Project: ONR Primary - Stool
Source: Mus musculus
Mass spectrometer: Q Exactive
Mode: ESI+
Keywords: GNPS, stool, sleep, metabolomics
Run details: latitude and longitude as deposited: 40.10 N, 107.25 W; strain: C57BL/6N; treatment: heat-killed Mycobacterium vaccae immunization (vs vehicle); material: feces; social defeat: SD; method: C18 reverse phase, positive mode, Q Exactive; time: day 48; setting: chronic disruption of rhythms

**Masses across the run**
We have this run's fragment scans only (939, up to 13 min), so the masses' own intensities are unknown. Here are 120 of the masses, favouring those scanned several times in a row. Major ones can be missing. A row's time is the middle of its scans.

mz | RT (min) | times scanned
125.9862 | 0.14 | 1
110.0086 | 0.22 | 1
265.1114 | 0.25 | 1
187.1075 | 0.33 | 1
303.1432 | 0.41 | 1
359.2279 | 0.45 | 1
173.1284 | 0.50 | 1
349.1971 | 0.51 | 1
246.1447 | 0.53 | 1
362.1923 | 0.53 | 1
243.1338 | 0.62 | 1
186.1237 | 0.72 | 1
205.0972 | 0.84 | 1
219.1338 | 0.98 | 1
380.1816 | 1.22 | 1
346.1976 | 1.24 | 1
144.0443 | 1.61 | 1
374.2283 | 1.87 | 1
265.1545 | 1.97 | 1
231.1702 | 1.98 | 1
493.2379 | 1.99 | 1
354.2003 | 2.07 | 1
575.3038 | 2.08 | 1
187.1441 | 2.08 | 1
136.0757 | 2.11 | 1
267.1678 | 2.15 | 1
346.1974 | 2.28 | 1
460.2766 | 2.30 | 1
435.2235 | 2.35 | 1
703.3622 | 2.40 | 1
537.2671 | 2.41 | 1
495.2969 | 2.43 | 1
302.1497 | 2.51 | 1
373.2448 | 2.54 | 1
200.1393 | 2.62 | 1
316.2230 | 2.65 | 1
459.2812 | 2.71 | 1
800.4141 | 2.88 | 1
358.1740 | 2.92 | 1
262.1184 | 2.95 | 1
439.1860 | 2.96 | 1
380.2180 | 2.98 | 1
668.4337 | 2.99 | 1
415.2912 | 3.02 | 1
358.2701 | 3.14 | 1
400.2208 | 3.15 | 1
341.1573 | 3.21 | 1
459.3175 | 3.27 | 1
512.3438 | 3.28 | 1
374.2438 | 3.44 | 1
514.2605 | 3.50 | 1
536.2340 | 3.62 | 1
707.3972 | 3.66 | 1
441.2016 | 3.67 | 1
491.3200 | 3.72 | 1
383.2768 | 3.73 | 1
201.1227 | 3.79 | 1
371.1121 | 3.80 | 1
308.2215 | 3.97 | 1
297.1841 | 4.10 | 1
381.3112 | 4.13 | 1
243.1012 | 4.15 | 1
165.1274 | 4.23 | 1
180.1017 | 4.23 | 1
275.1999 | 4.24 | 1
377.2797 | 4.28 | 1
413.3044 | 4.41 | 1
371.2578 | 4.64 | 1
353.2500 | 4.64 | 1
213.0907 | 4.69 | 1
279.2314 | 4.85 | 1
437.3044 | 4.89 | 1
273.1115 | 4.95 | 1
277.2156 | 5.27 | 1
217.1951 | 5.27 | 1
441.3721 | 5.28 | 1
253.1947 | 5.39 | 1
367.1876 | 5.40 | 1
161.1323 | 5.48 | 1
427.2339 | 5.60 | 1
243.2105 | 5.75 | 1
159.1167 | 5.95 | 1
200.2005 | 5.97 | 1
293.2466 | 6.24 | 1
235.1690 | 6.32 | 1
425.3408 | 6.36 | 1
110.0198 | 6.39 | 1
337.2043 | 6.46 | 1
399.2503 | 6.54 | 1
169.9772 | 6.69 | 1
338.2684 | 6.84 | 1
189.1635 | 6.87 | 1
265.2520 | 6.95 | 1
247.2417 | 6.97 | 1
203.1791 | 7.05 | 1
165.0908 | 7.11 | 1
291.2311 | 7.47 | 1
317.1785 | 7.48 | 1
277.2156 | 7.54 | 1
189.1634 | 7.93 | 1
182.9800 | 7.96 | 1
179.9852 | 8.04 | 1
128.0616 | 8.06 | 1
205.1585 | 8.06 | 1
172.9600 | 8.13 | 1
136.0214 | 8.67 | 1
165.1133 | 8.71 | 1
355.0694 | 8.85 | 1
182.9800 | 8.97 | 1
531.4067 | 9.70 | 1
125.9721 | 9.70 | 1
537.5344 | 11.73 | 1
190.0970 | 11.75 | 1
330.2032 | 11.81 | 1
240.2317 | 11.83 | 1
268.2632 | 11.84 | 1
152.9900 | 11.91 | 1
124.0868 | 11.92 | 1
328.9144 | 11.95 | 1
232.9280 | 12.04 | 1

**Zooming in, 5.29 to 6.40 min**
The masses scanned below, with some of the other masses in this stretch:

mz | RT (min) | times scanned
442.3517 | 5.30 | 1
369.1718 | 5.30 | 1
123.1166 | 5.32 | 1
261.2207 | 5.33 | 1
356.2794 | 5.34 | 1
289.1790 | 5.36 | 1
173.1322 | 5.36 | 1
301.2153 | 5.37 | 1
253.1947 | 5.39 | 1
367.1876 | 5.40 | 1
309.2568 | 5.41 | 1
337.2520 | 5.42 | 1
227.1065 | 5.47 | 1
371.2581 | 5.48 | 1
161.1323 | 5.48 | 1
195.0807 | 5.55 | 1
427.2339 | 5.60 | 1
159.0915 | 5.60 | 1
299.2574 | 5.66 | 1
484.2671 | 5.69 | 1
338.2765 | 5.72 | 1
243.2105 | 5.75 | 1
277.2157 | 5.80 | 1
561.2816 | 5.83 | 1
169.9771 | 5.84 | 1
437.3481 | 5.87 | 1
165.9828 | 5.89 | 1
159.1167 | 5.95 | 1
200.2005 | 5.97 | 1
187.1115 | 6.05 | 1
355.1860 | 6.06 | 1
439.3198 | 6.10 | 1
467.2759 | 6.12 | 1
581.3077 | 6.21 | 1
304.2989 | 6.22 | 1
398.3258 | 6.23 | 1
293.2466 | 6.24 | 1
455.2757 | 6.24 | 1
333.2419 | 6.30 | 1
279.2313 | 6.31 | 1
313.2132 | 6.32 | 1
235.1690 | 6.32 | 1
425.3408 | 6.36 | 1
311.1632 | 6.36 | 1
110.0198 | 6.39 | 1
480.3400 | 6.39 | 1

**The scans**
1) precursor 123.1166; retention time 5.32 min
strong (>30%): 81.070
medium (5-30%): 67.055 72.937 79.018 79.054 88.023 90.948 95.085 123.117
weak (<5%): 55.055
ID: Ion formula C9H15+; adduct and structure open. Confidence 1.00.
Annotated peaks: 123.117 C9H15+ (precursor); 95.085 C7H11+; 81.070 C6H9+; 79.054 C6H7+; 67.055 C5H7+

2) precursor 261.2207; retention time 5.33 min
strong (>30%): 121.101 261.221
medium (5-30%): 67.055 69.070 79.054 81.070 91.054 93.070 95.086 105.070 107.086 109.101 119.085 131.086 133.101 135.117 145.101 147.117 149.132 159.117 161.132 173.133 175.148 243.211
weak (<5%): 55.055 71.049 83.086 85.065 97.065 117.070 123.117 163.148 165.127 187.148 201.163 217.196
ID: Ion formula C18H29O+; adduct and structure open. Confidence 1.00.
Annotated peaks: 261.221 C18H29O+ (precursor); 243.211 C18H27+; 217.196 C16H25+; 201.163 C15H21+; 187.148 C14H19+; 175.148 C13H19+; 173.133 C13H17+; 165.127 C11H17O+; 163.148 C12H19+; 161.132 C12H17+; 159.117 C12H15+; 149.132 C11H17+; 147.117 C11H15+; 145.101 C11H13+; 135.117 C10H15+; 133.101 C10H13+; 131.086 C10H11+; 123.117 C9H15+; 121.101 C9H13+; 119.085 C9H11+; 117.070 C9H9+; 109.101 C8H13+; 107.086 C8H11+; 105.070 C8H9+; 97.065 C6H9O+; 95.086 C7H11+; 93.070 C7H9+; 91.054 C7H7+; 85.065 C5H9O+; 83.086 C6H11+; 81.070 C6H9+; 79.054 C6H7+; 71.049 C4H7O+; 69.070 C5H9+; 67.055 C5H7+; 55.055 C4H7+

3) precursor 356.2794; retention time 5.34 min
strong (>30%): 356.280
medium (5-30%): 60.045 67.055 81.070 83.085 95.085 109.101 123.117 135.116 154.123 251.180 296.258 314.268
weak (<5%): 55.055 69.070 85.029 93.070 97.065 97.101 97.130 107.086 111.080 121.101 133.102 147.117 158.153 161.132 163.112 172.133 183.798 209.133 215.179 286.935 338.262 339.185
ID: Ion formula C20H38NO4+; adduct and structure open. Confidence 1.00.
Annotated peaks: 356.280 C20H38NO4+ (precursor); 314.268 C18H36NO3+; 296.258 C18H34NO2+; 172.133 C9H18NO2+; 163.112 C11H15O+; 161.132 C12H17+; 158.153 C9H20NO+; 154.123 C9H16NO+; 147.117 C11H15+; 135.116 C10H15+; 133.102 C10H13+; 123.117 C9H15+; 121.101 C9H13+; 111.080 C7H11O+; 109.101 C8H13+; 107.086 C8H11+; 97.101 C7H13+; 97.065 C6H9O+; 95.085 C7H11+; 93.070 C7H9+; 85.029 C4H5O2+; 83.085 C6H11+; 81.070 C6H9+; 69.070 C5H9+; 67.055 C5H7+; 60.045 C2H6NO+; 55.055 C4H7+

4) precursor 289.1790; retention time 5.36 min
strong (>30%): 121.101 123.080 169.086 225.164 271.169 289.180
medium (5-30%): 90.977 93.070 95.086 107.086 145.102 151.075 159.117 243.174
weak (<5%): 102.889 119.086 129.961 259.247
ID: Ion formula C18H25O3+; adduct and structure open. Confidence 0.99.
Annotated peaks: 289.180 C18H25O3+ (precursor); 271.169 C18H23O2+; 243.174 C17H23O+; 225.164 C17H21+; 169.086 C9H13O3+; 159.117 C12H15+; 151.075 C9H11O2+; 145.102 C11H13+; 123.080 C8H11O+; 121.101 C9H13+; 119.086 C9H11+; 107.086 C8H11+; 95.086 C7H11+; 93.070 C7H9+

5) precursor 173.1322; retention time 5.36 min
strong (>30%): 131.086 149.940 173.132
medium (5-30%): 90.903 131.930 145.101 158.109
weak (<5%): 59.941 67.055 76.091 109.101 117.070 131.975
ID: Ion formula C13H17+; adduct and structure open. Confidence 0.99.
Annotated peaks: 173.132 C13H17+ (precursor); 158.109 C12H14+•; 145.101 C11H13+; 131.086 C10H11+; 117.070 C9H9+; 109.101 C8H13+; 67.055 C5H7+
Chance of each structure for C13H18O [M+H-H2O]+: 10% 4,6,7-trimethyl-1,2,3,4-tetrahydronaphthalen-1-ol, Cc1cc2c(cc1C)C(O)CCC2C; 4% 2,2,4,7-tetramethyl-1,3-dihydroinden-1-ol, Cc1ccc(C)c2c1CC(C)(C)C2O; 86% something else

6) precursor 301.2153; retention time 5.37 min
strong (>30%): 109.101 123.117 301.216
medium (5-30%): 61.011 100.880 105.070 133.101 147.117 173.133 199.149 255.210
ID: Ion formula C20H29O2+; adduct and structure open. Confidence 1.00.
Annotated peaks: 301.216 C20H29O2+ (precursor); 255.210 C19H27+; 199.149 C15H19+; 173.133 C13H17+; 147.117 C11H15+; 133.101 C10H13+; 123.117 C9H15+; 109.101 C8H13+; 105.070 C8H9+
Chance of each structure for C20H28O2 [M+H]+: 8% Grandiflorenic acid, C=C1CC23CCC4C(C)(C(=O)O)CCCC4(C)C2=CCC1C3; 8% C=C(C)C1=CC2=CCC3C(C)(C(=O)O)CCCC3(C)C2CC1; 7% C=CC1=C2C=CC3C(C)(C(=O)O)CCCC3(C)C2CCC1C; 3% C=C1CC2C1CC=C1C2CCC2C(C)(C(=O)O)CCCC12C; 74% something else

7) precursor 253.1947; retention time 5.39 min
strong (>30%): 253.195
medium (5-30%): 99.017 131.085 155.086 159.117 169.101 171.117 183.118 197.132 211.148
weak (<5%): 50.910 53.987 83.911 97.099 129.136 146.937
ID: Ion formula C19H25+; adduct and structure open. Confidence 1.00.
Annotated peaks: 253.195 C19H25+ (precursor); 211.148 C16H19+; 197.132 C15H17+; 171.117 C13H15+; 169.101 C13H13+; 159.117 C12H15+; 155.086 C12H11+; 131.085 C10H11+

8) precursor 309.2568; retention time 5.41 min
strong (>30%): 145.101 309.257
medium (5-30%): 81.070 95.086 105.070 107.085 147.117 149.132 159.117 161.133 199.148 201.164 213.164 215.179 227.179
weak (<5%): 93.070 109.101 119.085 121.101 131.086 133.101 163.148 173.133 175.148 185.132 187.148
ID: Ion formula C23H33+; adduct and structure open. May be an in-source fragment. Confidence 0.98.
Annotated peaks: 309.257 C23H33+ (precursor); 227.179 C17H23+; 215.179 C16H23+; 213.164 C16H21+; 201.164 C15H21+; 199.148 C15H19+; 187.148 C14H19+; 185.132 C14H17+; 175.148 C13H19+; 173.133 C13H17+; 163.148 C12H19+; 161.133 C12H17+; 159.117 C12H15+; 149.132 C11H17+; 147.117 C11H15+; 145.101 C11H13+; 133.101 C10H13+; 131.086 C10H11+; 121.101 C9H13+; 119.085 C9H11+; 109.101 C8H13+; 107.085 C8H11+; 105.070 C8H9+; 95.086 C7H11+; 93.070 C7H9+; 81.070 C6H9+

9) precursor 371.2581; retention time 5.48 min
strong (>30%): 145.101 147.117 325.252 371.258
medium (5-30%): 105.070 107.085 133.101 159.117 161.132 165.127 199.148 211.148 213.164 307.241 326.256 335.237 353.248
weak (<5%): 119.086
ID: Ion formula C24H35O3+; adduct and structure open. Confidence 1.00.
Annotated peaks: 371.258 C24H35O3+ (precursor); 353.248 C24H33O2+; 335.237 C24H31O+; 325.252 C23H33O+; 213.164 C16H21+; 211.148 C16H19+; 199.148 C15H19+; 165.127 C11H17O+; 161.132 C12H17+; 159.117 C12H15+; 147.117 C11H15+; 145.101 C11H13+; 133.101 C10H13+; 107.085 C8H11+; 105.070 C8H9+

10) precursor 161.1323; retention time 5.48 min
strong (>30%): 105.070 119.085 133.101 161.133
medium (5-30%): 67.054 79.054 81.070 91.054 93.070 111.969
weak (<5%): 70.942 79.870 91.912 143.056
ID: Ion formula C12H17+; adduct and structure open. Confidence 1.00.
Annotated peaks: 161.133 C12H17+ (precursor); 133.101 C10H13+; 119.085 C9H11+; 105.070 C8H9+; 93.070 C7H9+; 91.054 C7H7+; 81.070 C6H9+; 79.054 C6H7+; 67.054 C5H7+
Chance of each structure for C12H18O [M+H-H2O]+: 6% CC1(C)C2CC=C(C3(O)CC3)C1C2; 6% 2-ethenyl-6-ethylidenebicyclo[2.2.2]octan-2-ol, C=CC1(O)CC2CCC1C(=CC)C2; 88% something else

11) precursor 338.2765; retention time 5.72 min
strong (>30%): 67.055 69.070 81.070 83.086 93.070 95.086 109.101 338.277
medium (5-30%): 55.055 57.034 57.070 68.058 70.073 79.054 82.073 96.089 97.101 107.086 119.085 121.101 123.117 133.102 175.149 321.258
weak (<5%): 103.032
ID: A weak lead: MG 18:2, C21H38O4, [M+H-H2O]+. What was isolated is the M+1 isotope of that ion. Confidence 0.64.

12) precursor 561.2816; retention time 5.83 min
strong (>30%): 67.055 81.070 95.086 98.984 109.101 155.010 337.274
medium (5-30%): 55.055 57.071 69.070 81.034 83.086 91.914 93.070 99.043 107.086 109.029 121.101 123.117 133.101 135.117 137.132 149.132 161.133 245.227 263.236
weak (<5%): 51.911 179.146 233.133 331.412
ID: A weak lead: LPI 18:2, C27H49O12P, [M+H-2H2O]+. Confidence 0.56.
Annotated peaks: 337.274 C21H37O3+; 263.236 C18H31O+; 245.227 C18H29+; 233.133 C18H17+; 161.133 C12H17+; 155.010 C3H8O5P+; 149.132 C11H17+; 137.132 C10H17+; 135.117 C10H15+; 133.101 C10H13+; 123.117 C9H15+; 121.101 C9H13+; 109.101 C8H13+; 109.029 C6H5O2+; 107.086 C8H11+; 99.043 C5H7O2+; 98.984 H4O4P+; 95.086 C7H11+; 93.070 C7H9+; 83.086 C6H11+; 81.070 C6H9+; 81.034 C5H5O+; 69.070 C5H9+; 67.055 C5H7+; 57.071 C4H9+; 55.055 C4H7+

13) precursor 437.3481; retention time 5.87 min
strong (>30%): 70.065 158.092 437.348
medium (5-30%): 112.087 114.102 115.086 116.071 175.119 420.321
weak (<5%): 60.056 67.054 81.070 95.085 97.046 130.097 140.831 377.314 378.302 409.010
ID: Ion C24H45N4O3+, likely [M+H]+ of C24H44N4O3; structure open. Confidence 0.99. Class: Carboxylic acids and derivatives.
Annotated peaks: 437.348 C24H45N4O3+ (precursor); 420.321 C24H42N3O3+; 378.302 C23H40NO3+; 175.119 C6H15N4O2+; 158.092 C6H12N3O2+; 130.097 C5H12N3O+; 116.071 C5H10NO2+; 115.086 C5H11N2O+; 114.102 C5H12N3+; 112.087 C5H10N3+; 95.085 C7H11+; 81.070 C6H9+; 70.065 C4H8N+; 67.054 C5H7+

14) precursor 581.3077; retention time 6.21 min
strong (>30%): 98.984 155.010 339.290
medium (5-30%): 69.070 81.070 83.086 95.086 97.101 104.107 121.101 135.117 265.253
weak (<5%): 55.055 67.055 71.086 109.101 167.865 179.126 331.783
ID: A weak lead: LPI 18:1, C27H51O12P, [M+H-H2O]+. Confidence 0.54.
Annotated peaks: 339.290 C21H39O3+; 265.253 C18H33O+; 155.010 C3H8O5P+; 135.117 C10H15+; 121.101 C9H13+; 109.101 C8H13+; 98.984 H4O4P+; 97.101 C7H13+; 95.086 C7H11+; 83.086 C6H11+; 81.070 C6H9+; 69.070 C5H9+; 67.055 C5H7+; 55.055 C4H7+

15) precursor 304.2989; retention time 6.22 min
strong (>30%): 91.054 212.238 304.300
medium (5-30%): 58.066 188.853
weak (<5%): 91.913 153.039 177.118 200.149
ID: Best ion formula, uncertain: C21H38N+. This spectrum alone may not be enough to confirm it. Confidence 0.58.
Annotated peaks: 304.300 C21H38N+ (precursor); 91.054 C7H7+; 58.066 C3H8N+
Chance of each structure for C21H38N [M]+: 47% Benzododecinium, CCCCCCCCCCCC[N+](C)(C)Cc1ccccc1; 53% something else

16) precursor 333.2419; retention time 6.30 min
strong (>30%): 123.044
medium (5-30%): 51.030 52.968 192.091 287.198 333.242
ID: Ion formula C21H33O3+; adduct and structure open. Confidence 0.92.
Annotated peaks: 333.242 C21H33O3+ (precursor); 123.044 C7H7O2+
Chance of each structure for C21H32O3 [M+H]+: 15% CC1(C)CCCC2(C)C1CCC(C)(O)C2Cc1ccc(O)c(O)c1; 4% CC1(C)CCCC2(C)C1CCC(C)(O)C2Cc1cc(O)ccc1O; 81% something else

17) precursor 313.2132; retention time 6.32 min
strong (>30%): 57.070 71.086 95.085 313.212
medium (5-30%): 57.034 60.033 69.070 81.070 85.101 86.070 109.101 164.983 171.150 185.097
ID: Best ion formula, uncertain: C16H29N2O4+. Confidence 0.74.
Annotated peaks: 313.212 C16H29N2O4+ (precursor); 185.097 C13H13O+; 109.101 C8H13+; 95.085 C7H11+; 85.101 C6H13+; 81.070 C6H9+; 71.086 C5H11+; 69.070 C5H9+; 57.070 C4H9+; 57.034 C3H5O+

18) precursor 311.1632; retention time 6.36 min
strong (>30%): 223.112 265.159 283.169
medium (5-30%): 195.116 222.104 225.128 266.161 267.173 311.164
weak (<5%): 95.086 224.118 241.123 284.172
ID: Ion formula C20H23O3+; adduct and structure open. Confidence 0.97.
Annotated peaks: 311.164 C20H23O3+ (precursor); 283.169 C19H23O2+; 265.159 C19H21O+; 225.128 C16H17O+; 223.112 C16H15O+; 222.104 C16H14O+•; 195.116 C15H15+

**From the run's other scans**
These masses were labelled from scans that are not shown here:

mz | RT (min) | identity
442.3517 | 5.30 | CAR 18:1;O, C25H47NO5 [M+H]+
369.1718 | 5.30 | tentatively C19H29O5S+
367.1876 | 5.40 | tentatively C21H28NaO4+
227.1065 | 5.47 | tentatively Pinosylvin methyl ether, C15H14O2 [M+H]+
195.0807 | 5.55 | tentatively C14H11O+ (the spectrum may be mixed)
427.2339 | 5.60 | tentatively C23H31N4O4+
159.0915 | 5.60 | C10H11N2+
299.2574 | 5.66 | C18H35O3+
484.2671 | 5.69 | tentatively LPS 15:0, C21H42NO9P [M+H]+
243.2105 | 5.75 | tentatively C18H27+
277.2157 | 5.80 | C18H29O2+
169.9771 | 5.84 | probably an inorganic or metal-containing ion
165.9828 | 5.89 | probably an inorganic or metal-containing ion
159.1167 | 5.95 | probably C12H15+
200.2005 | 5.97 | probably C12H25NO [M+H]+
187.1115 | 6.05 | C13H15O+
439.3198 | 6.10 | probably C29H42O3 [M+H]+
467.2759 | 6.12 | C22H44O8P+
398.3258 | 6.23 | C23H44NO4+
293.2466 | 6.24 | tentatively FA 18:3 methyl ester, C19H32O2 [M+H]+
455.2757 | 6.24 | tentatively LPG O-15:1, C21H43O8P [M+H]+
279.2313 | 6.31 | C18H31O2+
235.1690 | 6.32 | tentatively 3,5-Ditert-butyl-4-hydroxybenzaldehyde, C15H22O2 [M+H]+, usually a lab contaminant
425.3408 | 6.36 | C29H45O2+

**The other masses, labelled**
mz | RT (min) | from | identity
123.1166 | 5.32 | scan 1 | C9H15+
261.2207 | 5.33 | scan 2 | C18H29O+
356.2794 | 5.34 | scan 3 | C20H38NO4+
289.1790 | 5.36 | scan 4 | C18H25O3+
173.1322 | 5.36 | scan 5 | C13H17+
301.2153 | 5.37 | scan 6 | C20H29O2+
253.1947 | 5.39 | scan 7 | C19H25+
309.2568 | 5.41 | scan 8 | probably C23H33+
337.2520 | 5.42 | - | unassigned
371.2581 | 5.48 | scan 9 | C24H35O3+
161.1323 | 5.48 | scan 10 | C12H17+
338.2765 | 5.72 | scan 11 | perhaps an isotope peak of C21H37O3+
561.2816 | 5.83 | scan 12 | tentatively LPI 18:2, C27H49O12P [M+H-2H2O]+
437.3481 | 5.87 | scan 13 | probably C24H44N4O3 [M+H]+
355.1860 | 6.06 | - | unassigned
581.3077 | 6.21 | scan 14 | tentatively LPI 18:1, C27H51O12P [M+H-H2O]+
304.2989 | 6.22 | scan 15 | tentatively C21H38N+
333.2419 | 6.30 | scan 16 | C21H33O3+
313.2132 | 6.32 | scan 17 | tentatively C16H29N2O4+
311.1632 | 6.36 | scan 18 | C20H23O3+
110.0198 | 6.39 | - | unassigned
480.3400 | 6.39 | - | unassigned